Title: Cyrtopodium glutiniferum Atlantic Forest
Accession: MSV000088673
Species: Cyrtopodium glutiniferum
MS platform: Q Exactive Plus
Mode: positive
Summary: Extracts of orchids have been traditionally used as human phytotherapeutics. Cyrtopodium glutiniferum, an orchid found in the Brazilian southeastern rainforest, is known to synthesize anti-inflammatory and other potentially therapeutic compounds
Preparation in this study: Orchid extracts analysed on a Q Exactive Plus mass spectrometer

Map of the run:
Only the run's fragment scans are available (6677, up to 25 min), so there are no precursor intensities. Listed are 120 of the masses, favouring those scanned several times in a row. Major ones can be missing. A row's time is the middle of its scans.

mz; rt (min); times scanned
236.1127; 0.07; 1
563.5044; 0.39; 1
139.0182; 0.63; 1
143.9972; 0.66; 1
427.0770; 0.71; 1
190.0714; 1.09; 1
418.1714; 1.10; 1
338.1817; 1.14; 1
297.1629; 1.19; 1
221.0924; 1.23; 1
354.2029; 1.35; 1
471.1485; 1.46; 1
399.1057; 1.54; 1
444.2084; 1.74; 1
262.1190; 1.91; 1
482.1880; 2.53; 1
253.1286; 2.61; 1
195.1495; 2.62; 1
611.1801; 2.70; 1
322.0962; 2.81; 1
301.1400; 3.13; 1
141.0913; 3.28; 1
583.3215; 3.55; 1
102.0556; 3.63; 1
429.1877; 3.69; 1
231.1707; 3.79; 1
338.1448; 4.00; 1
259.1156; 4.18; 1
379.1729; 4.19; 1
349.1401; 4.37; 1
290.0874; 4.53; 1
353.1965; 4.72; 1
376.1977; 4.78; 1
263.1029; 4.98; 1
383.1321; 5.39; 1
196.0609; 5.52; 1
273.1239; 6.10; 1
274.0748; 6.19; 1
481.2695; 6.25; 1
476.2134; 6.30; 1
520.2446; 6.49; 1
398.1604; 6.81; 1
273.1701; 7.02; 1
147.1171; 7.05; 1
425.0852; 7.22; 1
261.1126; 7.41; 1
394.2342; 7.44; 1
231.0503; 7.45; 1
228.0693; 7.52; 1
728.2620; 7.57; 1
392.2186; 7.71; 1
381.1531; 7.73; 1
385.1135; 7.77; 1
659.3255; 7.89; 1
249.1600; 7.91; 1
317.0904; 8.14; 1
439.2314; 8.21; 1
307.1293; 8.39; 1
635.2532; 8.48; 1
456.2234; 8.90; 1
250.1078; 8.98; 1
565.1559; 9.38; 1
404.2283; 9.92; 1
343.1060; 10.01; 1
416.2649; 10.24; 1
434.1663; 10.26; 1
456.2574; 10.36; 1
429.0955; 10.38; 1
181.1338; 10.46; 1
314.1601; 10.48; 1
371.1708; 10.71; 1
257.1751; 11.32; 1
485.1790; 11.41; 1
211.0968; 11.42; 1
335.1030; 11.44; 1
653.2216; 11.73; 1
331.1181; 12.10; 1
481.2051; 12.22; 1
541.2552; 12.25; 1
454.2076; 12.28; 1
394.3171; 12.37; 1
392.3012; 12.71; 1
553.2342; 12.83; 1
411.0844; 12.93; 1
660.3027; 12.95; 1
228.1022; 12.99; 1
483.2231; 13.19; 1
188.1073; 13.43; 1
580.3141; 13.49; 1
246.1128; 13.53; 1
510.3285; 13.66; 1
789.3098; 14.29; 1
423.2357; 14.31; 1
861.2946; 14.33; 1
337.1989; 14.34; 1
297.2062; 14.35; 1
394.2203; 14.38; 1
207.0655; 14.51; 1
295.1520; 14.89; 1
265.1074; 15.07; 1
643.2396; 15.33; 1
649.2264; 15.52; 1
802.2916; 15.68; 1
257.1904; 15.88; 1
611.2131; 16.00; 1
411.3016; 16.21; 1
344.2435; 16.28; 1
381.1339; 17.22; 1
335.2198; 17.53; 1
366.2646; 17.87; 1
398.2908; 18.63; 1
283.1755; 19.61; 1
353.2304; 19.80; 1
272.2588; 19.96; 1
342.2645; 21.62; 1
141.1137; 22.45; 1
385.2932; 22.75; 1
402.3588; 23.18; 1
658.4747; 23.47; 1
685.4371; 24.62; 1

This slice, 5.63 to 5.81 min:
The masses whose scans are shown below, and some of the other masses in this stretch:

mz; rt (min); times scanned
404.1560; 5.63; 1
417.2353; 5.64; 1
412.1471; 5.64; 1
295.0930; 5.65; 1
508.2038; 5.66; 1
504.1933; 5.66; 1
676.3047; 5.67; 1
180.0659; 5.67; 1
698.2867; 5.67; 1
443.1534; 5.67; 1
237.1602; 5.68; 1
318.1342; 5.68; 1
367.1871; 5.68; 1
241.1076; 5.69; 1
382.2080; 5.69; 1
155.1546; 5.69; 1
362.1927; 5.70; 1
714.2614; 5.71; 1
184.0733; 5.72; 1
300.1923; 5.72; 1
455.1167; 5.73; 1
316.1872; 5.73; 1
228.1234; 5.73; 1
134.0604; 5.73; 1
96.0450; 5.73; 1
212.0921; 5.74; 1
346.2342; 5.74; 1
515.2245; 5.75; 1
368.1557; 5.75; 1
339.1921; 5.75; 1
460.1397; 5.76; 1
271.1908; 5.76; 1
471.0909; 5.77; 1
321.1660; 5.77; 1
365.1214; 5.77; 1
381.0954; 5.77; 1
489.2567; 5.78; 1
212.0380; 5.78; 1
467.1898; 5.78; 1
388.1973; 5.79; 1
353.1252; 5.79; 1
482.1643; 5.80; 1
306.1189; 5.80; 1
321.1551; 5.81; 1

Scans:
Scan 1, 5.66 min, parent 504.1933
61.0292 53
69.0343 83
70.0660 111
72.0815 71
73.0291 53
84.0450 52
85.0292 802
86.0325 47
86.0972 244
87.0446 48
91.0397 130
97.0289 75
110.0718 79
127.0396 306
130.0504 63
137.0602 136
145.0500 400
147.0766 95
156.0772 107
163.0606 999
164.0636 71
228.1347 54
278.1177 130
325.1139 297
Best ion formula, uncertain: C18H34NO15+. (p = 0.79).
Annotated peaks:
m/z 325.1139 C12H21O10+
m/z 163.0606 C6H11O5+
m/z 145.0500 C6H9O4+
m/z 137.0602 C8H9O2+
m/z 127.0396 C6H7O3+
m/z 97.0289 C5H5O2+
m/z 91.0397 C3H7O3+
m/z 87.0446 C4H7O2+
m/z 85.0292 C4H5O2+
m/z 73.0291 C3H5O2+
m/z 69.0343 C4H5O+
m/z 61.0292 C2H5O2+

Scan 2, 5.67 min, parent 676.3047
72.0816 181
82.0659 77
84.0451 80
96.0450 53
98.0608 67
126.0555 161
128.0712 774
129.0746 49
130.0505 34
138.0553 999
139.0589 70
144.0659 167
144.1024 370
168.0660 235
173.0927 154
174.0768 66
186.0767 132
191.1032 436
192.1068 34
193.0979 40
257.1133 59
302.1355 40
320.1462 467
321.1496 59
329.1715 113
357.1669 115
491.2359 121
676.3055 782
Ion C28H46N5O14+, likely [M+H]+ of C28H45N5O14; structure open. (p = 0.71).
Annotated peaks:
m/z 676.3055 C28H46N5O14+ (precursor)
m/z 357.1669 C16H25N2O7+
m/z 302.1355 C12H20N3O6+
m/z 191.1032 C7H15N2O4+
m/z 186.0767 C8H12NO4+
m/z 174.0768 C7H12NO4+
m/z 173.0927 C7H13N2O3+
m/z 168.0660 C8H10NO3+
m/z 144.1024 C7H14NO2+
m/z 144.0659 C6H10NO3+
m/z 138.0553 C7H8NO2+
m/z 128.0712 C6H10NO2+
m/z 126.0555 C6H8NO2+
m/z 98.0608 C5H8NO+
m/z 96.0450 C5H6NO+
m/z 84.0451 C4H6NO+
m/z 82.0659 C5H8N+
m/z 72.0816 C4H10N+
Candidates for C28H45N5O14 [M+H]+, with the chance of each:
CC(=O)NC1C2OCC(O2)C(O)C1OC(C)C(=O)NC(C(=O)NC(CCC(=O)NC(CCCC(N)C(=O)O)C(=O)O)C(=O)O)C(C)C (in silico): 0.12
something else: 0.88

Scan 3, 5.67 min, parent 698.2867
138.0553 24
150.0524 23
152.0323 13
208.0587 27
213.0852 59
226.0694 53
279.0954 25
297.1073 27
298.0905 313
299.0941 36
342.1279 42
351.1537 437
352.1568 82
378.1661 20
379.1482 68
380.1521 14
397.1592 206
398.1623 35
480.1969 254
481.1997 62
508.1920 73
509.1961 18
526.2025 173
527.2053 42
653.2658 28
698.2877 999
Comes out with scan 2, and the two masses fit one molecule, C28H45N5O14, as [M+H]+ there and [M+Na]+ here. So this ion is probably C28H45N5NaO14+.
Annotated peaks:
m/z 698.2877 C28H45N5NaO14+ (precursor)
m/z 653.2658 C27H42N4NaO13+ loss of CH3NO
m/z 378.1661 C16H25N3NaO6+
m/z 297.1073 C11H18N2NaO6+
m/z 279.0954 C8H15N4O7+
m/z 226.0694 C8H13NNaO5+
m/z 213.0852 C7H14N2NaO4+
m/z 208.0587 C8H11NNaO4+
m/z 138.0553 C7H8NO2+

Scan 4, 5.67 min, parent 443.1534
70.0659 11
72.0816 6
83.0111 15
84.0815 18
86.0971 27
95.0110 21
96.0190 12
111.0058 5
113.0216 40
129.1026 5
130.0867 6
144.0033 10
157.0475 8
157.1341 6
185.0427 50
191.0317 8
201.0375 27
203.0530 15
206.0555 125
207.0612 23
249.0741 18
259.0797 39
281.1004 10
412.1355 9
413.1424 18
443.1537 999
Low-mass fragments fit 86.0971 C5H12N+, 84.0815 C5H10N+, 70.0659 C4H8N+. Possible markers: 86.0971 (leucine or isoleucine immonium). No formula scored well. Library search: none.

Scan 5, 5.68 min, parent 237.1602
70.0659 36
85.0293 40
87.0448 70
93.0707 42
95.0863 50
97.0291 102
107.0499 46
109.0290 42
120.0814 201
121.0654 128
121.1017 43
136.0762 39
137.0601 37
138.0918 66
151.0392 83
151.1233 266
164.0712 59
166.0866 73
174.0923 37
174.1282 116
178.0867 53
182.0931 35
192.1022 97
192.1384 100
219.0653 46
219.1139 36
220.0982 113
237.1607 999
Best ion formula, uncertain: C13H21N2O2+. (p = 0.65).
Annotated peaks:
m/z 237.1607 C13H21N2O2+ (precursor)
m/z 192.1384 C12H18NO+ loss of CH3NO
m/z 192.1022 C11H14NO2+ loss of C2H7N
m/z 178.0867 C10H12NO2+ loss of C3H9N
m/z 174.1282 C12H16N+ loss of CH5NO2
m/z 174.0923 C11H12NO+
m/z 166.0866 C9H12NO2+ loss of C4H9N
m/z 164.0712 C9H10NO2+ loss of C4H11N
m/z 151.1233 C9H15N2+ loss of C4H6O2
m/z 138.0918 C8H12NO+ loss of C5H9NO
m/z 137.0601 C8H9O2+
m/z 136.0762 C8H10NO+
m/z 121.1017 C9H13+
m/z 121.0654 C8H9O+
m/z 120.0814 C8H10N+
m/z 109.0290 C6H5O2+
m/z 107.0499 C7H7O+
m/z 97.0291 C5H5O2+
m/z 95.0863 C7H11+
m/z 93.0707 C7H9+
m/z 87.0448 C4H7O2+
m/z 85.0293 C4H5O2+
m/z 70.0659 C4H8N+

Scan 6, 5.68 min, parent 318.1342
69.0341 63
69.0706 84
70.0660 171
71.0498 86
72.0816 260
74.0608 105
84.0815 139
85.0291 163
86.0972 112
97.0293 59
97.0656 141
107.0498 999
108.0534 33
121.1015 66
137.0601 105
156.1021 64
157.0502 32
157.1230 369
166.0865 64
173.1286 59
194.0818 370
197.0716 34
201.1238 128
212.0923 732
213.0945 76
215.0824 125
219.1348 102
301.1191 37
Best ion formula, uncertain: C17H20NO5+. (p = 0.65).
Annotated peaks:
m/z 212.0923 C10H14NO4+
m/z 194.0818 C10H12NO3+
m/z 166.0865 C9H12NO2+
m/z 156.1021 C8H14NO2+
m/z 137.0601 C8H9O2+
m/z 121.1015 C9H13+
m/z 107.0498 C7H7O+
m/z 97.0656 C6H9O+
m/z 97.0293 C5H5O2+
m/z 86.0972 C5H12N+
m/z 85.0291 C4H5O2+
m/z 84.0815 C5H10N+
m/z 74.0608 C3H8NO+
m/z 72.0816 C4H10N+
m/z 71.0498 C4H7O+
m/z 70.0660 C4H8N+
m/z 69.0706 C5H9+
m/z 69.0341 C4H5O+

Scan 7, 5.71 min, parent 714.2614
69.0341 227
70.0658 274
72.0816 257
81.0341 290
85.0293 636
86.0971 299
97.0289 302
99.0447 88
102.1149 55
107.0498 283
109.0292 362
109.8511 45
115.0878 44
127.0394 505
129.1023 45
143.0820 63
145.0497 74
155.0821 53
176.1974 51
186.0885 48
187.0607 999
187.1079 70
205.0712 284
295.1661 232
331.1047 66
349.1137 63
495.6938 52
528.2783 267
Appears at about the same time as scan 2, and the two masses fit one molecule, C28H45N5O14, as [M+H]+ there and [M+K]+ here. That would make the ion C28H45KN5O14+.
Annotated peaks:
m/z 528.2783 C21H42N3O12+
m/z 295.1661 C15H23N2O4+
m/z 187.1079 C8H15N2O3+
m/z 186.0885 C7H12N3O3+
m/z 155.0821 C7H11N2O2+
m/z 143.0820 C6H11N2O2+
m/z 129.1023 C6H13N2O+
m/z 115.0878 C5H11N2O+
m/z 109.0292 C6H5O2+
m/z 107.0498 C7H7O+
m/z 99.0447 C5H7O2+
m/z 97.0289 C5H5O2+
m/z 86.0971 C5H12N+
m/z 85.0293 C4H5O2+
m/z 81.0341 C5H5O+
m/z 72.0816 C4H10N+
m/z 70.0658 C4H8N+
m/z 69.0341 C4H5O+

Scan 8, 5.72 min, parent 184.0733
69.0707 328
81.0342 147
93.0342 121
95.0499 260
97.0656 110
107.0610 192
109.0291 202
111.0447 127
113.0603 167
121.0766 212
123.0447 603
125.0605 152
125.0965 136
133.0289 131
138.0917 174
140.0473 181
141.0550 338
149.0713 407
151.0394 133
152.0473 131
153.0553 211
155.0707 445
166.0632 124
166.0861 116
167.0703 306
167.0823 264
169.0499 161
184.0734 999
Mass differences fit H2O to 166.0632, CH4O to 152.0473. Low-mass fragments fit 155.0707 C8H11O3+, 153.0553 C8H9O3+, 141.0550 C7H9O3+, 125.0605 C7H9O2+, 123.0447 C7H7O2+, 121.0766 C7H9N2+, 113.0603 C6H9O2+, 111.0447 C6H7O2+, 109.0291 C6H5O2+, 107.0610 C6H7N2+, 95.0499 C6H7O+, 93.0342 C6H5O+, 81.0342 C5H5O+, 69.0707 C5H9+. No formula scored well. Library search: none.

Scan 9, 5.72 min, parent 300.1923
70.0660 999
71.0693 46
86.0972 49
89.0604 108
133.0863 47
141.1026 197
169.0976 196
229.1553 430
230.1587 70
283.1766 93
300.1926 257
[M+H]+ of C14H25N3O4; a weak lead is Ala-Pro-Ile, CCC(C)C(NC(=O)C1CCCN1C(=O)C(C)N)C(=O)O or something close to it. (p = 0.53).
Annotated peaks:
m/z 300.1926 C14H26N3O4+ (precursor)
m/z 229.1553 C11H21N2O3+ loss of C3H5NO
m/z 169.0976 C8H13N2O2+
m/z 141.1026 C7H13N2O+
m/z 86.0972 C5H12N+
m/z 70.0660 C4H8N+
Candidates for C14H25N3O4 [M+H]+, with the chance of each:
Ala-Pro-Ile, CCC(C)C(NC(=O)C1CCCN1C(=O)C(C)N)C(=O)O: 0.48
Ala-Pro-Leu, CC(C)CC(NC(=O)C1CCCN1C(=O)C(C)N)C(=O)O: 0.12
something else: 0.40

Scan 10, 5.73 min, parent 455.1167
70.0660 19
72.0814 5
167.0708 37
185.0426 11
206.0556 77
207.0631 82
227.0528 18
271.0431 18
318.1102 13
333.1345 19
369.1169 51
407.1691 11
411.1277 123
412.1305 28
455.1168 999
Mass differences fit CO2 to 411.1277, C3H2O3 to 369.1169. Low-mass fragments fit 70.0660 C4H8N+. Possible markers: 70.0660 (proline immonium). Formula candidates: C16H27N2O9S2+, score 0.18. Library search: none.

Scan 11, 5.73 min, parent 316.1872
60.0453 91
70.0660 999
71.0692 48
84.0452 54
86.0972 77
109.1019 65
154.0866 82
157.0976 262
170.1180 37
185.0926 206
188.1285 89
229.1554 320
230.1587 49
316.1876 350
[M+H]+ of C14H25N3O5; a weak lead is Ser-Pro-Ile, CCC(C)C(NC(=O)C1CCCN1C(=O)C(N)CO)C(=O)O or something close to it. (p = 0.54).
Annotated peaks:
m/z 316.1876 C14H26N3O5+ (precursor)
m/z 229.1554 C11H21N2O3+ loss of C3H5NO2
m/z 188.1285 C9H18NO3+
m/z 185.0926 C8H13N2O3+
m/z 157.0976 C7H13N2O2+
m/z 154.0866 C8H12NO2+
m/z 109.1019 C8H13+
m/z 86.0972 C5H12N+
m/z 84.0452 C4H6NO+
m/z 70.0660 C4H8N+
m/z 60.0453 C2H6NO+

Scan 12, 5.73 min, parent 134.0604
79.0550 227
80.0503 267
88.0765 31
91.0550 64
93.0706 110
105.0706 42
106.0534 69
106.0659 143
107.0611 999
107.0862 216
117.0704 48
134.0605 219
Composition C8H8NO+; not identified further. Some main peaks are unassigned, so the spectrum may be mixed.

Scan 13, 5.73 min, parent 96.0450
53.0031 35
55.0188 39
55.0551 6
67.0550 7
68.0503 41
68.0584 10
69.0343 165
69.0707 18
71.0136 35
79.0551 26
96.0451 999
Mass differences fit HCN to 69.0343, CO to 68.0503. Low-mass fragments fit 69.0343 C4H5O+, 68.0503 C4H6N+. No formula scored well. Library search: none.

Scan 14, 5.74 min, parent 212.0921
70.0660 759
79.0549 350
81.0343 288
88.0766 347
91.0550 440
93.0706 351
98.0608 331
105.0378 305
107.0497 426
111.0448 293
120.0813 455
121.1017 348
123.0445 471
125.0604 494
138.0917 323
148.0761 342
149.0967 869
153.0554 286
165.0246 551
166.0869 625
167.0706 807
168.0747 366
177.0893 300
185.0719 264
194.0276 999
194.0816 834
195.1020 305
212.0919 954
Composition C10H14NO4+; not identified further. (p = 0.99).
Annotated peaks:
m/z 212.0919 C10H14NO4+ (precursor)
m/z 194.0816 C10H12NO3+ loss of H2O
m/z 167.0706 C9H11O3+ loss of CH3NO
m/z 166.0869 C9H12NO2+ loss of CH2O2
m/z 153.0554 C8H9O3+ loss of C2H5NO
m/z 148.0761 C9H10NO+ loss of CH2O2 + H2O
m/z 138.0917 C8H12NO+ loss of C2H2O3
m/z 125.0604 C7H9O2+ loss of C3H5NO2
m/z 123.0445 C7H7O2+ loss of C3H7NO2
m/z 121.1017 C9H13+ loss of CHNO4
m/z 120.0813 C8H10N+ loss of C2H4O4
m/z 111.0448 C6H7O2+
m/z 107.0497 C7H7O+
m/z 98.0608 C5H8NO+
m/z 93.0706 C7H9+
m/z 91.0550 C7H7+
m/z 88.0766 C4H10NO+
m/z 81.0343 C5H5O+
m/z 79.0549 C6H7+
m/z 70.0660 C4H8N+

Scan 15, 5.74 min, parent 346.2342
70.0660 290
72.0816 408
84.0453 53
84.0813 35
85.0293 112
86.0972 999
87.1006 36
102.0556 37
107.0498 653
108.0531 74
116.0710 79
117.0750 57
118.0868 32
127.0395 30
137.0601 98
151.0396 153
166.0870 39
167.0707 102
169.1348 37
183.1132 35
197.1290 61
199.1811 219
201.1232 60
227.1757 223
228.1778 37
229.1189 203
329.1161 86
[M+H]+ of C16H31N3O5; a weak lead is Leu-Thr-Ile, CCC(C)C(NC(=O)C(NC(=O)C(N)CC(C)C)C(C)O)C(=O)O or something close to it. (p = 0.51). Likely class: Polypeptides.
Annotated peaks:
m/z 229.1189 C10H17N2O4+
m/z 227.1757 C12H23N2O2+
m/z 199.1811 C11H23N2O+
m/z 197.1290 C10H17N2O2+
m/z 167.0707 C9H11O3+
m/z 151.0396 C8H7O3+
m/z 137.0601 C8H9O2+
m/z 116.0710 C5H10NO2+
m/z 107.0498 C7H7O+
m/z 86.0972 C5H12N+
m/z 85.0293 C4H5O2+
m/z 84.0453 C4H6NO+
m/z 72.0816 C4H10N+
m/z 70.0660 C4H8N+

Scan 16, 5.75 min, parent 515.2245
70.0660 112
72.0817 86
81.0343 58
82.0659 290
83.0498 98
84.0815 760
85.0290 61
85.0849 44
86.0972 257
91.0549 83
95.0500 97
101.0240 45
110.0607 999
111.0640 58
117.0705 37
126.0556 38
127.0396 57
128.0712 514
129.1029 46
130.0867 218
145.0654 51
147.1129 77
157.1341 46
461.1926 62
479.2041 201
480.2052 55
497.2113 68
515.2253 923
Mass differences fit 2 H2O to 479.2041. Formula candidates: C23H35N2O11+, score 0.80. If C23H35N2O11+: peaks explained: 479.2041 C23H31N2O9+, 157.1341 C8H17N2O+, 147.1129 C6H15N2O2+, 145.0654 C10H9O+, 130.0867 C6H12NO2+, 129.1029 C6H13N2O+, 128.0712 C6H10NO2+, 127.0396 C6H7O3+, 110.0607 C6H8NO+, 101.0240 C4H5O3+, 95.0500 C6H7O+, 91.0549 C7H7+, 86.0972 C5H12N+, 85.0290 C4H5O2+, 84.0815 C5H10N+, 83.0498 C5H7O+, 82.0659 C5H8N+, 81.0343 C5H5O+, 72.0817 C4H10N+, 70.0660 C4H8N+. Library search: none.

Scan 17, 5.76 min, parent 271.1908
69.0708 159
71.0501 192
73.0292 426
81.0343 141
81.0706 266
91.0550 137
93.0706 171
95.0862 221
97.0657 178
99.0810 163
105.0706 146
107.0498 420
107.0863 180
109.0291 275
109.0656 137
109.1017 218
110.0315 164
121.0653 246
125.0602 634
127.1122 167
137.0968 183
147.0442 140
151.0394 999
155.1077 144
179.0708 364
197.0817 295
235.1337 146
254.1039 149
Ion C15H27O4+, likely [M+H]+ of C15H26O4; structure open. (p = 0.85).
Annotated peaks:
m/z 155.1077 C9H15O2+
m/z 137.0968 C9H13O+
m/z 127.1122 C8H15O+
m/z 125.0602 C7H9O2+
m/z 121.0653 C8H9O+
m/z 109.1017 C8H13+
m/z 109.0656 C7H9O+
m/z 109.0291 C6H5O2+
m/z 107.0863 C8H11+
m/z 107.0498 C7H7O+
m/z 105.0706 C8H9+
m/z 99.0810 C6H11O+
m/z 97.0657 C6H9O+
m/z 95.0862 C7H11+
m/z 93.0706 C7H9+
m/z 91.0550 C7H7+
m/z 81.0706 C6H9+
m/z 81.0343 C5H5O+
m/z 73.0292 C3H5O2+
m/z 71.0501 C4H7O+
m/z 69.0708 C5H9+

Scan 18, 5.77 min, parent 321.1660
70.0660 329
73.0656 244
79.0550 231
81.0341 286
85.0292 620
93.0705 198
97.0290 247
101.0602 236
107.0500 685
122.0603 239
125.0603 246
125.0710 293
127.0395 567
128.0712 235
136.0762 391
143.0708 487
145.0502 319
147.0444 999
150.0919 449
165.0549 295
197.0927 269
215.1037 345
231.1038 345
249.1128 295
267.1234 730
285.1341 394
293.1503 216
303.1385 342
Low-mass fragments fit 145.0502 C6H9O4+, 143.0708 C7H11O3+, 128.0712 C6H10NO2+, 127.0395 C6H7O3+, 125.0603 C7H9O2+, 107.0500 C7H7O+, 101.0602 C5H9O2+, 97.0290 C5H5O2+, 93.0705 C7H9+, 85.0292 C4H5O2+, 81.0341 C5H5O+, 79.0550 C6H7+, 73.0656 C4H9O+, 70.0660 C4H8N+. Possible markers: 70.0660 (proline immonium). No formula scored well. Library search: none.

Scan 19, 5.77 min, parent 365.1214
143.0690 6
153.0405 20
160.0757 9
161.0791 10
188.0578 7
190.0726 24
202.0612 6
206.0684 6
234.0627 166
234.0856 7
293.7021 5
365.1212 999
Best ion formula, uncertain: C16H22NaO8+. This ion alone may not settle the call.

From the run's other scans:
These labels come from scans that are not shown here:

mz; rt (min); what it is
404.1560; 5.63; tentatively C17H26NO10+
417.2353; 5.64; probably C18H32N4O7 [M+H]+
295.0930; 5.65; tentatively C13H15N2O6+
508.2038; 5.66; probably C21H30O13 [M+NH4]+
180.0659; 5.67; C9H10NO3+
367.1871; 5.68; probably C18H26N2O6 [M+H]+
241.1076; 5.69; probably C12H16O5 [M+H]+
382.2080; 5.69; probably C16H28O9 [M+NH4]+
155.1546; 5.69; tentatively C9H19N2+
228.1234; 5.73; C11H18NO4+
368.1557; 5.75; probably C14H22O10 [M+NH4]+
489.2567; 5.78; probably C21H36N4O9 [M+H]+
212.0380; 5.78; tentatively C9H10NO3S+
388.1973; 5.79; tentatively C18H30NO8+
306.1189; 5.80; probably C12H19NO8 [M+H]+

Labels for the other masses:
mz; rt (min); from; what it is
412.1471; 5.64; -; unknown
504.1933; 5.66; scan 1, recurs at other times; tentatively C18H34NO15+ (perhaps background, or a peak's tail)
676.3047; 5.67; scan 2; probably C28H45N5O14 [M+H]+
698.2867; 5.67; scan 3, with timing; probably [M+Na]+ of the molecule that gives 676.3047 (C28H45N5O14)
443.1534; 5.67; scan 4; unknown
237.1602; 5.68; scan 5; tentatively C13H21N2O2+
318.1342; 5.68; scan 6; tentatively C17H20NO5+
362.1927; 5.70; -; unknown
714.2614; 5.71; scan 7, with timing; probably [M+K]+ of the molecule that gives 676.3047 (C28H45N5O14)
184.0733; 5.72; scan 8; unknown
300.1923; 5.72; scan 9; tentatively Ala-Pro-Ile or an isomer, C14H25N3O4 [M+H]+
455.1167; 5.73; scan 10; unknown
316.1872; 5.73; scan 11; tentatively Ser-Pro-Ile or an isomer, C14H25N3O5 [M+H]+
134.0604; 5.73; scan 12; probably C8H8NO+ (the spectrum may be mixed)
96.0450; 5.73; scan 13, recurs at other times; unknown (perhaps background, or a peak's tail)
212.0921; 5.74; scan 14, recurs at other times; C10H14NO4+ (perhaps background, or a peak's tail)
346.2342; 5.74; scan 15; tentatively Leu-Thr-Ile or an isomer, C16H31N3O5 [M+H]+
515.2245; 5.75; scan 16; unknown
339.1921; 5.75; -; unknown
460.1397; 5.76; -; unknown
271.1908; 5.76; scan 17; probably C15H26O4 [M+H]+
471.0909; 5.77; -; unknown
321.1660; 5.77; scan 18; unknown
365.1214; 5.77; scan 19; tentatively C16H22NaO8+
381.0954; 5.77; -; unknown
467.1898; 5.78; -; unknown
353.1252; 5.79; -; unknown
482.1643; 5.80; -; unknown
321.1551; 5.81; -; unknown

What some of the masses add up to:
- At 5.67 min, 3 masses probably come from one molecule, C28H45N5O14: 676.3047 [M+H]+, 698.2867 [M+Na]+ and 714.2614 [M+K]+.